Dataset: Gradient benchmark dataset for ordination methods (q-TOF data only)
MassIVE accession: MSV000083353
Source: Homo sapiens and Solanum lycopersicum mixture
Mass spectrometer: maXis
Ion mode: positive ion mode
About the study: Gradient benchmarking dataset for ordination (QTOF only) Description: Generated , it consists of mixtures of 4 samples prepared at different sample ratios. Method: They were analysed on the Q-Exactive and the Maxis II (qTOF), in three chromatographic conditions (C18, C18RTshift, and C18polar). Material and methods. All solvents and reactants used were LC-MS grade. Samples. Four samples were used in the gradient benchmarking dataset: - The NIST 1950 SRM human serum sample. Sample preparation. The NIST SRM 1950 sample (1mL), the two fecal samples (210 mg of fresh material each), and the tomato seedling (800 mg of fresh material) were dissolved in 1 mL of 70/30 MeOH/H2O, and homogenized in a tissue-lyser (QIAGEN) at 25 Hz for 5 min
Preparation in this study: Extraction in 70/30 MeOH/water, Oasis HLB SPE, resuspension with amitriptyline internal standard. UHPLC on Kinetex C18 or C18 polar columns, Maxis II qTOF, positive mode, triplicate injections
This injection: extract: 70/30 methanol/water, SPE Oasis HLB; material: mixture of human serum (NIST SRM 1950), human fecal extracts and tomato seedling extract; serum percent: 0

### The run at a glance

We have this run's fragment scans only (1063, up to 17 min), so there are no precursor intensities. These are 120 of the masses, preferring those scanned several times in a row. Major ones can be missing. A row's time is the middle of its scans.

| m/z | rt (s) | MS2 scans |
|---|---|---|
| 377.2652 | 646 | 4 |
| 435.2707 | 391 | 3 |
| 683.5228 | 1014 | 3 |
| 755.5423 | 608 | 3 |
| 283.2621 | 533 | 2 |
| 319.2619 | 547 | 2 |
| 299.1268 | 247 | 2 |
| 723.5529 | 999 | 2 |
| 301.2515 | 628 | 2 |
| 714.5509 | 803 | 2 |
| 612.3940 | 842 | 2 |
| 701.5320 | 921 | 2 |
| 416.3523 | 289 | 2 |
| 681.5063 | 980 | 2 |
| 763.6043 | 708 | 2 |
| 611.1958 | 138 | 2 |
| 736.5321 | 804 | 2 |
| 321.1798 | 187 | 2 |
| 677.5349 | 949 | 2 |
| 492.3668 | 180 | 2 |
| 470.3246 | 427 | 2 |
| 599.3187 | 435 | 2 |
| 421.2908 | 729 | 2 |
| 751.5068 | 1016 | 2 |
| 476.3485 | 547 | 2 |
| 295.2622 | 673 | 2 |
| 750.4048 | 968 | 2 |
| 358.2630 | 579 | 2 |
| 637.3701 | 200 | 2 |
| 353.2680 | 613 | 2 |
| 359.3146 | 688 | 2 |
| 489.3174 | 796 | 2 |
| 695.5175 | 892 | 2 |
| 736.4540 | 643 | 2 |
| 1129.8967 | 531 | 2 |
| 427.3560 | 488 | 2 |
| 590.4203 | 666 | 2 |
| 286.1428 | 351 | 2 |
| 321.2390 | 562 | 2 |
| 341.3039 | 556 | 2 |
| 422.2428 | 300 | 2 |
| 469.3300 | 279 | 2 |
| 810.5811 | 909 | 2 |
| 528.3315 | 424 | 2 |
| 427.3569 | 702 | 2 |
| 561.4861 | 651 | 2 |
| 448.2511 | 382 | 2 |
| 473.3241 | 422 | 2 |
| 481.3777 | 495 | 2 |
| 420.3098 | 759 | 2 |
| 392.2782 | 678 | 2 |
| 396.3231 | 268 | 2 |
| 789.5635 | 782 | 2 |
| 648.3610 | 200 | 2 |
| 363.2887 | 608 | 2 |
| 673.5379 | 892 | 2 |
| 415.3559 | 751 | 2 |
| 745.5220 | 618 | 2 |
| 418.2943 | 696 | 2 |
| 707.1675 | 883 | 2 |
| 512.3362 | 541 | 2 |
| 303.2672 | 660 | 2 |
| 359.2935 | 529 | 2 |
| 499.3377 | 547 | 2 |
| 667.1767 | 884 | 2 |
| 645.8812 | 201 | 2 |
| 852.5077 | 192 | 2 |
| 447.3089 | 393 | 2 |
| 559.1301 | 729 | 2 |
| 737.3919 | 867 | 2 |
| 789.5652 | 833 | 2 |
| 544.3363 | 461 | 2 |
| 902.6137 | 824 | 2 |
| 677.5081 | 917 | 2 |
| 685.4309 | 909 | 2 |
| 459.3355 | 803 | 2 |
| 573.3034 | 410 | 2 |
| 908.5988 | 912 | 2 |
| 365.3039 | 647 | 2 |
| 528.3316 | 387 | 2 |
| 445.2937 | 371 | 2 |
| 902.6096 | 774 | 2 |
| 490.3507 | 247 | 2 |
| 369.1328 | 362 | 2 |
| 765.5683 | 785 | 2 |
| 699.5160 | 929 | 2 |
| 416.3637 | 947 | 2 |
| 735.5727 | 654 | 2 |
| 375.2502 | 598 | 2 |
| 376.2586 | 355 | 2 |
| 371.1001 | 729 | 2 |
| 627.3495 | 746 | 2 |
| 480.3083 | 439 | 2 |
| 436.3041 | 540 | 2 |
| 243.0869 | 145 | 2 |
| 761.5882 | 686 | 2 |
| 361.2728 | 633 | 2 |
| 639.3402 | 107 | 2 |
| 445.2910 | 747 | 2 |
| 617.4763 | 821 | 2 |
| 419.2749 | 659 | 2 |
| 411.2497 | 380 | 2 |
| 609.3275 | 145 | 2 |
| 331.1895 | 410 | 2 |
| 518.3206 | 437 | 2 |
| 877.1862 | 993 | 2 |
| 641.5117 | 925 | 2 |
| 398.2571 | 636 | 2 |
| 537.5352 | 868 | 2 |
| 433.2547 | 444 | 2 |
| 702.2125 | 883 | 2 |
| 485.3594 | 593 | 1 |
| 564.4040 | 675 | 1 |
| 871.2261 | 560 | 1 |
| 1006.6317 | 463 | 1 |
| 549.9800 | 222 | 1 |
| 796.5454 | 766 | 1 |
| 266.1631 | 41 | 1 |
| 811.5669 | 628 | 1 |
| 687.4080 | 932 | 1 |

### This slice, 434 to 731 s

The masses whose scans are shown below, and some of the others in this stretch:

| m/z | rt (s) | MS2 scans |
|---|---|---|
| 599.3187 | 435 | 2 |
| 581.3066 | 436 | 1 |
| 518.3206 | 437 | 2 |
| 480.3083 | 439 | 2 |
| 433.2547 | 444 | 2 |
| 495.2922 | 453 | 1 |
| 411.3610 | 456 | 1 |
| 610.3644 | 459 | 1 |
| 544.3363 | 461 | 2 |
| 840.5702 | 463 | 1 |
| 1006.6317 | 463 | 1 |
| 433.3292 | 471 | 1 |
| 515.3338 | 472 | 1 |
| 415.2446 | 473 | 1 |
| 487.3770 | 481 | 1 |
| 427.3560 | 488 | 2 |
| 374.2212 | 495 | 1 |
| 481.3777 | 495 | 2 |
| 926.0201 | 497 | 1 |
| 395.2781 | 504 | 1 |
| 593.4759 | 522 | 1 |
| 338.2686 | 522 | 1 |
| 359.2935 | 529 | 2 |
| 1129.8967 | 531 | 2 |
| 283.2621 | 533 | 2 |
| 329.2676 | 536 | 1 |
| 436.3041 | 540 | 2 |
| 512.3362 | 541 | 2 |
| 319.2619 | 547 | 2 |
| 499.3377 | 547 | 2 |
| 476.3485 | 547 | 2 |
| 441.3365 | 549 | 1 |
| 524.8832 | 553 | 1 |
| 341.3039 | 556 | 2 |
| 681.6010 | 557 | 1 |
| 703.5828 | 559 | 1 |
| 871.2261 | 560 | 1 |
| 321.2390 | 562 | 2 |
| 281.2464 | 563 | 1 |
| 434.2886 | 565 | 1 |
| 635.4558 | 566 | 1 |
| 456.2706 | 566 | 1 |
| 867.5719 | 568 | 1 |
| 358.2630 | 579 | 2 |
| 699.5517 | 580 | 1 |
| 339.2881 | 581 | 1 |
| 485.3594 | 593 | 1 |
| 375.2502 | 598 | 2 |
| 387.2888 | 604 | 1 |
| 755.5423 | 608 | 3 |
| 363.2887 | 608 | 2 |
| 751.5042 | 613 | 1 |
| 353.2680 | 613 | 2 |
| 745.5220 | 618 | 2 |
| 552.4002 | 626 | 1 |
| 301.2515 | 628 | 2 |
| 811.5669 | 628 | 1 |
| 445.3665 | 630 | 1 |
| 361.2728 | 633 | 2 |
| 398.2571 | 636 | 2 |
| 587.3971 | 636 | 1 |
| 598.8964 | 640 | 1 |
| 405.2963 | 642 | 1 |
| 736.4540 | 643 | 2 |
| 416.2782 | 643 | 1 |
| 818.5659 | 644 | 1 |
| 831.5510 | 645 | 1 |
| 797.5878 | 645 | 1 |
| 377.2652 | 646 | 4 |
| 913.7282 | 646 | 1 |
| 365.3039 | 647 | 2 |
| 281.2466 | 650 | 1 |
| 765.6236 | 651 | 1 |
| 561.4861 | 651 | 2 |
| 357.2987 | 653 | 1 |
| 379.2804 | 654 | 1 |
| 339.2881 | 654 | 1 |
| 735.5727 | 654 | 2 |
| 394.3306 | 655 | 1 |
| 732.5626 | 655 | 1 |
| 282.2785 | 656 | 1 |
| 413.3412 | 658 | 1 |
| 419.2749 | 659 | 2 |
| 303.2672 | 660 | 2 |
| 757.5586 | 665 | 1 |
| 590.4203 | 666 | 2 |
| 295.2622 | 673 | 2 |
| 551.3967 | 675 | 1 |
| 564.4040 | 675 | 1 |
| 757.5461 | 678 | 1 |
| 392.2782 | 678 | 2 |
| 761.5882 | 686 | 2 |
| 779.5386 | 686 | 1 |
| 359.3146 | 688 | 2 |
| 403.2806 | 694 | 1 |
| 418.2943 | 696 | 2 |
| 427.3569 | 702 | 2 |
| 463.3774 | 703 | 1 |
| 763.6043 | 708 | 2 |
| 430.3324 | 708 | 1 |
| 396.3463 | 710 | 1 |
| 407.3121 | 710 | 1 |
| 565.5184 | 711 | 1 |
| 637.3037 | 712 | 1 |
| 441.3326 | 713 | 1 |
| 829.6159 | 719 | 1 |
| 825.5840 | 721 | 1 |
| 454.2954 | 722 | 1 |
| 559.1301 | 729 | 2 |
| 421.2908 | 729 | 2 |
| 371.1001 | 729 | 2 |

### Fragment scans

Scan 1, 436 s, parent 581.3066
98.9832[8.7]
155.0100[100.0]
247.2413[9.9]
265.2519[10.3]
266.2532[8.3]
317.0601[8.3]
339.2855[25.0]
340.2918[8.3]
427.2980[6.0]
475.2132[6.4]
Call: Ion C27H50O11P+, likely [M+H-H2O]+ of C27H51O12P; structure open. Estimated probability 0.93.
Peak formulas, by exact mass: 427.2980 C24H44O4P+; 265.2519 C18H33O+; 247.2413 C18H31+; 155.0100 C3H8O5P+; 98.9832 H4O4P+

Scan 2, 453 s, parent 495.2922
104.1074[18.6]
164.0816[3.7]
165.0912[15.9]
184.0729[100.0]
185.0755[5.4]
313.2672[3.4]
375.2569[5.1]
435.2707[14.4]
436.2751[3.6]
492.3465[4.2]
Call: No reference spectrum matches. No formula scored well. Mass differences fit C2H4O2 to 435.2707. Fragments with one fitting formula: 165.0912 C10H13O2+, 104.1074 C5H14NO+. Possible markers: 104.1074 (choline).

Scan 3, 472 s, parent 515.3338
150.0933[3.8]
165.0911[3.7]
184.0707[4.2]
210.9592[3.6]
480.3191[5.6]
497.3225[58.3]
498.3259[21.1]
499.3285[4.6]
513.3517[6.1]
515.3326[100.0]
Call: Ion C29H48NaO6+, likely [M+Na]+ of C29H48O6; structure open. Estimated probability 0.93.
Peak formulas, by exact mass: 515.3326 C29H48NaO6+ precursor; 497.3225 C29H46NaO5+; 165.0911 C10H13O2+

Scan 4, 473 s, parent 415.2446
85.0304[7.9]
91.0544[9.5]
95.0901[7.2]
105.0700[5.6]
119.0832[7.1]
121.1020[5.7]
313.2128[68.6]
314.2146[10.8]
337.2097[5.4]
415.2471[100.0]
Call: Ion formula C23H36NaO5+; adduct and structure open. Estimated probability 0.91.
Peak formulas, by exact mass: 415.2471 C23H36NaO5+ precursor; 313.2128 C19H30NaO2+; 105.0700 C8H9+; 91.0544 C7H7+

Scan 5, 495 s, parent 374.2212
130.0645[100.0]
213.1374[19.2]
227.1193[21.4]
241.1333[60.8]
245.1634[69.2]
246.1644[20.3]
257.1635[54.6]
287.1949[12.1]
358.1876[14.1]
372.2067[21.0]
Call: Ion C24H28N3O+, likely [M+H]+ of C24H27N3O; structure open. Estimated probability 0.92. Likely class: Indoles and derivatives.
Peak formulas, by exact mass: 257.1635 C16H21N2O+; 245.1634 C15H21N2O+; 241.1333 C15H17N2O+; 213.1374 C14H17N2+; 130.0645 C9H8N+

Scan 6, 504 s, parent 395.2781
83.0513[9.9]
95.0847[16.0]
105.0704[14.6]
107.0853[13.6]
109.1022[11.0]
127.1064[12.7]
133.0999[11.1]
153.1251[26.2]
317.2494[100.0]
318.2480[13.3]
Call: Best ion formula, uncertain: C23H39O5+.

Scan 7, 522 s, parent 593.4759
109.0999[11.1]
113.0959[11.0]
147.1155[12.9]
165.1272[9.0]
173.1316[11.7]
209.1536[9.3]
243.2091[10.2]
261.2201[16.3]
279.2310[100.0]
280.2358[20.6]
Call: Ion formula C36H65O6+; adduct and structure open. Estimated probability 1.00. Likely class: Fatty Acyls.
Peak formulas, by exact mass: 279.2310 C18H31O2+; 261.2201 C18H29O+; 209.1536 C13H21O2+; 173.1316 C13H17+; 165.1272 C11H17O+; 113.0959 C7H13O+

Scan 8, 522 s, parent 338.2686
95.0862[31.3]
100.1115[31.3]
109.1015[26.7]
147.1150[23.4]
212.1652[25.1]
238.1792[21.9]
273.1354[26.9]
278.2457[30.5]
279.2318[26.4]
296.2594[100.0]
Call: Best ion formula, uncertain: C20H36NO3+. This ion alone may not settle the call.

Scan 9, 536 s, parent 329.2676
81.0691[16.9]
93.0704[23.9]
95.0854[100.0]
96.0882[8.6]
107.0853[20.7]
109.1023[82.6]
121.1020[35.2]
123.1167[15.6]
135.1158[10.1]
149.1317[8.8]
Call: Ion formula C19H37O4+; adduct and structure open. This ion alone may not settle the call. Estimated probability 0.94.
Peak formulas, by exact mass: 149.1317 C11H17+; 135.1158 C10H15+; 123.1167 C9H15+; 107.0853 C8H11+; 95.0854 C7H11+; 93.0704 C7H9+; 81.0691 C6H9+

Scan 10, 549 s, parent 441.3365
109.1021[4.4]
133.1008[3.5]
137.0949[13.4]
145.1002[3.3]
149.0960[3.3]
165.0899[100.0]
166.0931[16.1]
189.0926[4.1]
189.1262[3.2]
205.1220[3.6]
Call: Best ion formula, uncertain: C29H45O3+. This scan alone may not settle the call. Estimated probability 0.85.
Peak formulas, by exact mass: 165.0899 C10H13O2+; 137.0949 C9H13O+

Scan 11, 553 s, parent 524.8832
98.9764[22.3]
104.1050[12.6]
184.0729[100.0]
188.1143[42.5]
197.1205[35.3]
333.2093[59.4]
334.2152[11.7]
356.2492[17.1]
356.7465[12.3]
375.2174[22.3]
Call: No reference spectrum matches. No formula scored well.

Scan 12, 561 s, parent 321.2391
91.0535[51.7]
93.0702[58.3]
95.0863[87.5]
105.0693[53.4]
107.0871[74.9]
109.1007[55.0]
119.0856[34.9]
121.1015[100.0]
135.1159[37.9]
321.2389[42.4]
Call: Ion formula C18H34NaO3+; adduct and structure open. Estimated probability 0.90.
Peak formulas, by exact mass: 321.2389 C18H34NaO3+ precursor; 135.1159 C10H15+; 121.1015 C9H13+; 119.0856 C9H11+; 109.1007 C8H13+; 105.0693 C8H9+; 95.0863 C7H11+; 93.0702 C7H9+; 91.0535 C7H7+
Ranked candidates for C18H34O3 [M+Na]+: rosaprostol, CCCCCCC1CCC(O)C1CCCCCCC(=O)O: 6%; none of these: 94%

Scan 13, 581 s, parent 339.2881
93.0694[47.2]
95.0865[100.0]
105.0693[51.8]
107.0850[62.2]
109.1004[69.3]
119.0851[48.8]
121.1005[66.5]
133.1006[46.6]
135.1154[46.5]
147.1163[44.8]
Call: Ion formula C21H39O3+; adduct and structure open. Estimated probability 1.00.
Peak formulas, by exact mass: 147.1163 C11H15+; 133.1006 C10H13+; 121.1005 C9H13+; 119.0851 C9H11+; 109.1004 C8H13+; 107.0850 C8H11+; 105.0693 C8H9+; 93.0694 C7H9+

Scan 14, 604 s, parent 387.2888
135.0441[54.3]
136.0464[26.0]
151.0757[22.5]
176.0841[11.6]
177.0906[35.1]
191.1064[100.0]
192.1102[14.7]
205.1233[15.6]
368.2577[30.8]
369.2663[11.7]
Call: Ion formula C25H39O3+; adduct and structure open. This ion alone may not settle the call. Estimated probability 0.92.
Peak formulas, by exact mass: 191.1064 C12H15O2+; 177.0906 C11H13O2+; 151.0757 C9H11O2+; 135.0441 C8H7O2+

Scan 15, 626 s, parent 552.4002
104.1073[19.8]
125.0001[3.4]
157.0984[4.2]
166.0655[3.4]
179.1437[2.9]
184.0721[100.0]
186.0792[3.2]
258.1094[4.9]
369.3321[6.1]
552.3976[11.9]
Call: LPC 20:0, C28H58NO7P, [M+H]+; lysophosphatidylcholine by its class-specific fragments.
Peak formulas, by exact mass: 552.3976 C28H59NO7P+ precursor; 258.1094 C8H21NO6P+; 184.0721 C5H15NO4P+; 104.1073 C5H14NO+

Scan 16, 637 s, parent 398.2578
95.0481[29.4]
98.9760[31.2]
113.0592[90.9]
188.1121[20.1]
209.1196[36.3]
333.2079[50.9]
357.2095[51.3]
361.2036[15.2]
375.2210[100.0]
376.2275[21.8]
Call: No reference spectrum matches. No formula scored well.

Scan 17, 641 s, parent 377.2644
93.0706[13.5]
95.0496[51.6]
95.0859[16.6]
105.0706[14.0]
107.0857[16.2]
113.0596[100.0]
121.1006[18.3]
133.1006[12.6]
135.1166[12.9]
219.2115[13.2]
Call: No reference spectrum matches. No formula scored well. Fragments with one fitting formula: 135.1166 C10H15+, 133.1006 C10H13+, 121.1006 C9H13+, 113.0596 C6H9O2+, 107.0857 C8H11+, 95.0859 C7H11+, 95.0496 C6H7O+.

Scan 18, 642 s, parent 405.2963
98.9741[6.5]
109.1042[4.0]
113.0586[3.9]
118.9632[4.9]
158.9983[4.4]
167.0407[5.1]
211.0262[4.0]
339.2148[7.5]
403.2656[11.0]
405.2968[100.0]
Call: Best ion formula, uncertain: C23H42NaO4+. This ion alone may not settle the call.

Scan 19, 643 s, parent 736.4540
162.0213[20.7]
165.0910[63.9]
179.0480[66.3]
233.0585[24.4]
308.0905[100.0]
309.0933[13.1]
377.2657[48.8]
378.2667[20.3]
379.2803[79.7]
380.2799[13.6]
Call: Best ion formula, uncertain: C39H66N3O8S+. Estimated probability 0.60.
Peak formulas, by exact mass: 380.2799 C22H38NO4+; 379.2803 C18H39N2O6+; 377.2657 C21H35N3O3+•; 165.0910 C10H13O2+; 162.0213 C5H8NO3S+

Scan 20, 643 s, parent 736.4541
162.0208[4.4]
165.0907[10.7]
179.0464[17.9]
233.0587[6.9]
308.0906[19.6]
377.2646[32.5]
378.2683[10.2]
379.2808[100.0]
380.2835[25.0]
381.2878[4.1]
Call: Best ion formula, uncertain: C39H66N3O8S+. Estimated probability 0.60.
Peak formulas, by exact mass: 379.2808 C18H39N2O6+; 377.2646 C18H37N2O6+; 165.0907 C10H13O2+

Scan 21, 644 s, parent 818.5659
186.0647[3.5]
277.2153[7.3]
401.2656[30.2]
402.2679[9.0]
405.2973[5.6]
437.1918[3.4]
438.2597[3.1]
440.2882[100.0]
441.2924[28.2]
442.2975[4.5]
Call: Best ion formula, uncertain: C45H82NNaO8P+.
Peak formulas, by exact mass: 440.2882 C22H44NNaO4P+; 277.2153 C18H29O2+

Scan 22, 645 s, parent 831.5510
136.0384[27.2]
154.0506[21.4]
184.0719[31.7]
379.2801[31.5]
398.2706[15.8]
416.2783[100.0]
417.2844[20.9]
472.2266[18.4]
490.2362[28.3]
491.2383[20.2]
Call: Possibly a dimer of the ion at 416.2783. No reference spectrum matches. No formula scored well.

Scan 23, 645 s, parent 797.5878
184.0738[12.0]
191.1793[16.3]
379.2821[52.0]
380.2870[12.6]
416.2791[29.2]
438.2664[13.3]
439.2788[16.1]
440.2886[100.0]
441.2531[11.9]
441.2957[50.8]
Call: Best ion formula, uncertain: C45H83NO8P+.

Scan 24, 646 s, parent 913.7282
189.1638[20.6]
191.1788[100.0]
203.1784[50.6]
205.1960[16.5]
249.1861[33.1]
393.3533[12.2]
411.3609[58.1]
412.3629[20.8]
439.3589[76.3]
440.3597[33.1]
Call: Best ion formula, uncertain: C60H97O6+. This ion alone may not settle the call. Estimated probability 0.79.
Peak formulas, by exact mass: 411.3609 C29H47O+; 203.1784 C15H23+; 191.1788 C14H23+; 189.1638 C14H21+

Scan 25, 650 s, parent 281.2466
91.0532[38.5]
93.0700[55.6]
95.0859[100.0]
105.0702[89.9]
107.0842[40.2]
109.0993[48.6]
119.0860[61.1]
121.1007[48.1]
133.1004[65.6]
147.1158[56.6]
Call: A weak lead: FA 18:1;O, C18H34O3, [M+H-H2O]+. Estimated probability 0.53.
Peak formulas, by exact mass: 147.1158 C11H15+; 133.1004 C10H13+; 121.1007 C9H13+; 119.0860 C9H11+; 105.0702 C8H9+; 95.0859 C7H11+; 93.0700 C7H9+; 91.0532 C7H7+

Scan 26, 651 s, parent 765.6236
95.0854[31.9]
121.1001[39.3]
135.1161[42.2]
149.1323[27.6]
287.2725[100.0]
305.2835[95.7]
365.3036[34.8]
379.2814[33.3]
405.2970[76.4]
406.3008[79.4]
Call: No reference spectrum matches. No formula scored well. Fragments with one fitting formula: 149.1323 C11H17+, 135.1161 C10H15+, 95.0854 C7H11+.

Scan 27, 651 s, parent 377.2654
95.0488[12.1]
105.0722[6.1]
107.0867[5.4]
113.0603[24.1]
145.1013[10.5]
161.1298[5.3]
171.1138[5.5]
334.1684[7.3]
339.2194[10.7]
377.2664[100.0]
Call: Best ion formula, uncertain: C21H38NaO4+.

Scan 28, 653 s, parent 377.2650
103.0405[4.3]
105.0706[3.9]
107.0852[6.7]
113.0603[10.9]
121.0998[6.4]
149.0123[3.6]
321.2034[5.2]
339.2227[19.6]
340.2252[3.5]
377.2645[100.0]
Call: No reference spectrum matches. No formula scored well. Mass differences fit C4H8 to 321.2034. Fragments with one fitting formula: 107.0852 C8H11+.

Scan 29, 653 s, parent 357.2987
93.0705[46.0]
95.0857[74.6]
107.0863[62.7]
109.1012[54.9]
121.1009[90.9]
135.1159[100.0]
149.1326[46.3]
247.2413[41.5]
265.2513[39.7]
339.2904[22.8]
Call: Lipid MG 18:1 (C21H40O4, [M+H]+), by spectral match.
Peak formulas, by exact mass: 265.2513 C18H33O+; 247.2413 C18H31+; 149.1326 C11H17+; 135.1159 C10H15+; 121.1009 C9H13+; 109.1012 C8H13+; 107.0863 C8H11+; 95.0857 C7H11+; 93.0705 C7H9+

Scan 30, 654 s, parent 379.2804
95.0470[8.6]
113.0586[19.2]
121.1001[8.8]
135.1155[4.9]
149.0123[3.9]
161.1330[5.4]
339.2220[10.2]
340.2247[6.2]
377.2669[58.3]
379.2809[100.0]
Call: Comes out with scan 29, and together they fit one molecule, C21H40O4, as [M+H]+ there and [M+Na]+ here. The ion is then C21H40NaO4+.

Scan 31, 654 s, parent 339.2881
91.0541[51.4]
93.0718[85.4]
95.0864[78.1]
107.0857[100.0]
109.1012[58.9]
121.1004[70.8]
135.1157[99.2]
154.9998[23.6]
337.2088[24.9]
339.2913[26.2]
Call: Appears at about the same time as scan 29, and the two masses fit one molecule, C21H40O4, as [M+H]+ there and [M+H-H2O]+ here. A weak lead: MG 18:1, C21H40O4, [M+H-H2O]+. This ion alone may not settle the call. Estimated probability 0.57.
Peak formulas, by exact mass: 339.2913 C21H39O3+ precursor; 135.1157 C10H15+; 121.1004 C9H13+; 109.1012 C8H13+; 107.0857 C8H11+; 91.0541 C7H7+

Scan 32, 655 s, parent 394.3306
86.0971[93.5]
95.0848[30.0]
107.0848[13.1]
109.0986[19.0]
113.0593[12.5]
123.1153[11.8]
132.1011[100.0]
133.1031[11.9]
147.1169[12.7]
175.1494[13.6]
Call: Likely the lipid FA 18:2 amide of leucine (C24H43NO3, [M+H]+). This scan alone may not settle the call. Estimated probability 0.72.
Peak formulas, by exact mass: 147.1169 C11H15+; 132.1011 C6H14NO2+; 113.0593 C6H9O2+; 107.0848 C8H11+; 95.0848 C7H11+; 86.0971 C5H12N+

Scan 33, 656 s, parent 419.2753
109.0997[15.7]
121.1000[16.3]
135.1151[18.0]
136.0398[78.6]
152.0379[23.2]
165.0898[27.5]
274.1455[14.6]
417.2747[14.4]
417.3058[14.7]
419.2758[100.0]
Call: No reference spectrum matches. No formula scored well.

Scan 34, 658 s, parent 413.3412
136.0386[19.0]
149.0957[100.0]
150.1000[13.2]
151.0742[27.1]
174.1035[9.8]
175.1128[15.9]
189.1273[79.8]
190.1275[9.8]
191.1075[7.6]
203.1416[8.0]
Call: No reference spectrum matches. Formula candidates: C28H45O2+, score 0.53. Under C28H45O2+: peaks explained: 189.1273 C13H17O+, 151.0742 C9H11O2+, 149.0957 C10H13O+.

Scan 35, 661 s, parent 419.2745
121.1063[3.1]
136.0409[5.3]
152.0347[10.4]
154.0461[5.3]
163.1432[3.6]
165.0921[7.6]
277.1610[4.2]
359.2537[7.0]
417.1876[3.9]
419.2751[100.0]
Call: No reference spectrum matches. No formula scored well. Mass differences fit C2H4O2 to 359.2537. Fragments with one fitting formula: 163.1432 C7H19N2O2+.

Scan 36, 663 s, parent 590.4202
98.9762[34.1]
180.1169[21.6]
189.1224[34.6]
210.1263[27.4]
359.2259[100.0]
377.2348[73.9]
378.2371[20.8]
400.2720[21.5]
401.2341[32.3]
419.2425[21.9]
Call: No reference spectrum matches. No formula scored well.

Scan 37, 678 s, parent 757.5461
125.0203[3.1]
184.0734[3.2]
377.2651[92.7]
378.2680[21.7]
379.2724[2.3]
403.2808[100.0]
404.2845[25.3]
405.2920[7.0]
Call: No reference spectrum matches. Formula candidates: C41H78N2O8P+, score 0.33.

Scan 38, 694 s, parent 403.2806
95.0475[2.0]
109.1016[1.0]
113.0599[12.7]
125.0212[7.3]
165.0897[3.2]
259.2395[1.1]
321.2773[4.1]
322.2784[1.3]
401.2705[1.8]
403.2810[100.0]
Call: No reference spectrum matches. No formula scored well. Fragments with one fitting formula: 113.0599 C6H9O2+, 109.1016 C8H13+.

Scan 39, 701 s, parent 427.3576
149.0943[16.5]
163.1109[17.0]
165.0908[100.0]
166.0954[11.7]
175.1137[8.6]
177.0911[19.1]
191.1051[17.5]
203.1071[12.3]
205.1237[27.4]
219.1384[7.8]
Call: Best ion formula, uncertain: C29H47O2+. This scan alone may not settle the call. Estimated probability 0.88.
Peak formulas, by exact mass: 219.1384 C14H19O2+; 203.1071 C13H15O2+; 177.0911 C11H13O2+; 165.0908 C10H13O2+; 163.1109 C11H15O+
Ranked candidates for C29H46O2 [M+H]+: CC(C)=CCCC(C)=CCCC(C)CCCC1(C)CCc2c(C)c(O)c(C)c(C)c2O1: 12%; CC(C)=CCCC(C)CCCC(C)=CCCC1(C)CCc2c(C)c(O)c(C)c(C)c2O1 (in silico): 3%; Cc1c(C)c2c(c(C)c1O)CCC(C)(CCCC(C)CC=CC(C)C=CCC(C)C)O2: 3%; none of these: 82%

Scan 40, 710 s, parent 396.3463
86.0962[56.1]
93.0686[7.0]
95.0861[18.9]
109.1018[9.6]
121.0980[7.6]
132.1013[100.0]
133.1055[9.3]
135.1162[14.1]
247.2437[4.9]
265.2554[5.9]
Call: FA 18:1 amide of leucine, C24H45NO3, [M+H]+ (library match).
Peak formulas, by exact mass: 135.1162 C10H15+; 132.1013 C6H14NO2+; 109.1018 C8H13+; 95.0861 C7H11+; 86.0962 C5H12N+

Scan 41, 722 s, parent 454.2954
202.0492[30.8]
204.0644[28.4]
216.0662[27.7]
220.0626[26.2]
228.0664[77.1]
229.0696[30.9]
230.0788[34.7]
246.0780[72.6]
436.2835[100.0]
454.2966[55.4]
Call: Best ion formula, uncertain: C28H40NO4+. This scan alone may not settle the call.

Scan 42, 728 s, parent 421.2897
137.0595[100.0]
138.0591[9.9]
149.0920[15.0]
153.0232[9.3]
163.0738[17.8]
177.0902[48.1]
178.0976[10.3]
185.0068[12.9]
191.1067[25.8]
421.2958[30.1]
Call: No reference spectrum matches. Formula candidates: C20H41N2O7+, score 0.13. Fragments with one fitting formula: 149.0920 C5H13N2O3+.

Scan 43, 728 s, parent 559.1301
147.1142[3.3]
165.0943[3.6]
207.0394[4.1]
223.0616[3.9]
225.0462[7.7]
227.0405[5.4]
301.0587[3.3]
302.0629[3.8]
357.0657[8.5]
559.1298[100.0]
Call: Likely siloxane background ion. This scan alone may not settle the call. Estimated probability 0.93.

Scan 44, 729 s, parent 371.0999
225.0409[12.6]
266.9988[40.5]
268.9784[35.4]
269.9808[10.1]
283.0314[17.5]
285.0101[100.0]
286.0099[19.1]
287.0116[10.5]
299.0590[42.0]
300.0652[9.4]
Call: Likely siloxane background ion. Estimated probability 0.95.

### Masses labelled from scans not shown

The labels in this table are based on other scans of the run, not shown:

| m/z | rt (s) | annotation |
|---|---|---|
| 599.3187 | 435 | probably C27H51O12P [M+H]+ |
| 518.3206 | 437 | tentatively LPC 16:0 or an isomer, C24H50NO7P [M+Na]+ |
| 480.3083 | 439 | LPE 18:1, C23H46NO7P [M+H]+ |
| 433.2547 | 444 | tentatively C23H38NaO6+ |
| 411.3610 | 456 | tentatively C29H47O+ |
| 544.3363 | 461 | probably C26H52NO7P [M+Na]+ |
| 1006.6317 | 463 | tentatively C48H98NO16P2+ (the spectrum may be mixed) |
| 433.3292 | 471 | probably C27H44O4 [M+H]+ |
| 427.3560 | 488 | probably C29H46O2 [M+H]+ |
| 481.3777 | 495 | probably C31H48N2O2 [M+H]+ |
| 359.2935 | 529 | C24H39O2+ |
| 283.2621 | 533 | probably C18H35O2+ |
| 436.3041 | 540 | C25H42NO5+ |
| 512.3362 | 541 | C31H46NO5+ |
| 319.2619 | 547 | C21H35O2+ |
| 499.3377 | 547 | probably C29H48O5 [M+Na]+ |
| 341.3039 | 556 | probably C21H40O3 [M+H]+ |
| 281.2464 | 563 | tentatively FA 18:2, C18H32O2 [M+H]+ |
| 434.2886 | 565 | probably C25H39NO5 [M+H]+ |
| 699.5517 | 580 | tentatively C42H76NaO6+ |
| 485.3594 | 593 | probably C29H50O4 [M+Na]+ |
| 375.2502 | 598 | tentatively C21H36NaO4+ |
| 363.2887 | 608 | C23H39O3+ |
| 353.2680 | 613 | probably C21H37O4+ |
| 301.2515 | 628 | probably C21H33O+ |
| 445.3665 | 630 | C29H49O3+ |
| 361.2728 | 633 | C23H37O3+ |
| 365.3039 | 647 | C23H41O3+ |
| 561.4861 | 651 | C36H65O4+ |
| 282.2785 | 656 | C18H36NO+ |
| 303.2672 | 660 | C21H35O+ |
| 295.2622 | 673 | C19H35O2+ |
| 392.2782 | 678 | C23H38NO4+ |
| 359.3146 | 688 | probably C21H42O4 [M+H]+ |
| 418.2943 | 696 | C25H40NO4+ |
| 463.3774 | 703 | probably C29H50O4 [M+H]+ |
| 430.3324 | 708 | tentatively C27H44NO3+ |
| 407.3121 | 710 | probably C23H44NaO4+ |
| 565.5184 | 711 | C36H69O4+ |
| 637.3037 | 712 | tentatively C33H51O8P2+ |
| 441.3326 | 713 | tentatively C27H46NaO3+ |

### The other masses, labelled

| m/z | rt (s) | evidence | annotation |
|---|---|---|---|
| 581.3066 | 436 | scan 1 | probably C27H51O12P [M+H-H2O]+ |
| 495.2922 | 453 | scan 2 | no label |
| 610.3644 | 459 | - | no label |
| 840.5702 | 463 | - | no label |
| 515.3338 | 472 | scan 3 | probably C29H48O6 [M+Na]+ |
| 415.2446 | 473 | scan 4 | C23H36NaO5+ |
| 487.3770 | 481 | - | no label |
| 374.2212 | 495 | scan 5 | probably C24H27N3O [M+H]+ |
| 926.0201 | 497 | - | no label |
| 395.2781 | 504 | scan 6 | tentatively C23H39O5+ |
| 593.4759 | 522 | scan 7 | C36H65O6+ |
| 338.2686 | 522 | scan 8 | tentatively C20H36NO3+ |
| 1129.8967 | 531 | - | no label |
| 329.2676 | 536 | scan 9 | probably C19H37O4+ |
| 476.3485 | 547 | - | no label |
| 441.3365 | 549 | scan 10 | tentatively C29H45O3+ |
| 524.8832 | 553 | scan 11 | no label |
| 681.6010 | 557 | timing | probably [2M+H]+ of the molecule that gives 341.3039 (C21H40O3) |
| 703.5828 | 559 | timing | probably [2M+Na]+ of the molecule that gives 341.3039 (C21H40O3) |
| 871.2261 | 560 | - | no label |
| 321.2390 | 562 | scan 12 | C18H34NaO3+ |
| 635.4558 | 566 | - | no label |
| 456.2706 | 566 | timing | probably [M+Na]+ of the molecule that gives 434.2886 (C25H39NO5) |
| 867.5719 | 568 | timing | probably [2M+H]+ of the molecule that gives 434.2886 (C25H39NO5) |
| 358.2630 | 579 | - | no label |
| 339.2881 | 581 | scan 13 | C21H39O3+ |
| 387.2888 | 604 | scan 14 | probably C25H39O3+ |
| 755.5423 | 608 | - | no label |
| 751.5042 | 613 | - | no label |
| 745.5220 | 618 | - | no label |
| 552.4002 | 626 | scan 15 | LPC 20:0, C28H58NO7P [M+H]+ |
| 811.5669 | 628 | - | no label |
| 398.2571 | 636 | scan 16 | no label |
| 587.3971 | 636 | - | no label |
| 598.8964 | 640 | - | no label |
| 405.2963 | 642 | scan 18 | tentatively C23H42NaO4+ |
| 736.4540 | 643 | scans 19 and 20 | tentatively C39H66N3O8S+ |
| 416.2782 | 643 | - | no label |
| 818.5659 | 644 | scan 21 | tentatively C45H82NNaO8P+ |
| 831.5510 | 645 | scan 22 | no label |
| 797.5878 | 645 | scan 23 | perhaps an isotope peak of C45H83NO8P+ |
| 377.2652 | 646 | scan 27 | tentatively C21H38NaO4+ |
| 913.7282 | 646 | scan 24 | tentatively C60H97O6+ |
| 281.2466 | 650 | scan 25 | tentatively FA 18:1;O, C18H34O3 [M+H-H2O]+ |
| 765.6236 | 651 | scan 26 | no label |
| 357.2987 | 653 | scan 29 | putatively MG 18:1, C21H40O4 [M+H]+ |
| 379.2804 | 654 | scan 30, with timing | probably [M+Na]+ of the molecule that gives 357.2987 (putatively MG 18:1) |
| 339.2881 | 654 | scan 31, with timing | probably [M+H-H2O]+ of the molecule that gives 357.2987 (putatively MG 18:1) |
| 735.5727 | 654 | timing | probably [2M+Na]+ of the molecule that gives 357.2987 (putatively MG 18:1) |
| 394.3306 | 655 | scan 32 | likely FA 18:2 amide of leucine, C24H43NO3 [M+H]+ |
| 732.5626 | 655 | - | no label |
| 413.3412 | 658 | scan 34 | no label |
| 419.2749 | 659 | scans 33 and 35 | no label |
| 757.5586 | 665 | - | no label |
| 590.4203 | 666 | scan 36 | no label |
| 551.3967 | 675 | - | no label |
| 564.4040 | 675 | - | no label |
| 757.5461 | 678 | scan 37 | no label |
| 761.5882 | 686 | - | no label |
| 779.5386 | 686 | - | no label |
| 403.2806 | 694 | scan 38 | no label |
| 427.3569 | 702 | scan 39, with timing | probably [M+H-2H2O]+ of the molecule that gives 463.3774 (C29H50O4) |
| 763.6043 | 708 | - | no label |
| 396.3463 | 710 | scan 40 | putatively FA 18:1 amide of leucine, C24H45NO3 [M+H]+ |
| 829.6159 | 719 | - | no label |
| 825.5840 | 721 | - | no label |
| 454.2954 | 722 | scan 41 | tentatively C28H40NO4+ |
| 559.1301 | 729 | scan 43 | probably a siloxane background ion |
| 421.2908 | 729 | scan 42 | no label |
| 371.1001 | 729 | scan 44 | probably a siloxane background ion |

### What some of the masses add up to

- At 556 s, 3 masses probably come from one molecule, C21H40O3: 341.3039 [M+H]+, 681.6010 [2M+H]+ and 703.5828 [2M+Na]+.
- At 565 s, 3 masses probably come from one molecule, C25H39NO5: 434.2886 [M+H]+, 456.2706 [M+Na]+ and 867.5719 [2M+H]+.
- At 653 s, 4 masses probably come from one molecule, putatively MG 18:1 (C21H40O4): 357.2987 [M+H]+, 379.2804 [M+Na]+, 339.2881 [M+H-H2O]+ and 735.5727 [2M+Na]+.
- At 703 s, 2 masses probably come from one molecule, C29H50O4: 463.3774 [M+H]+ and 427.3569 [M+H-2H2O]+.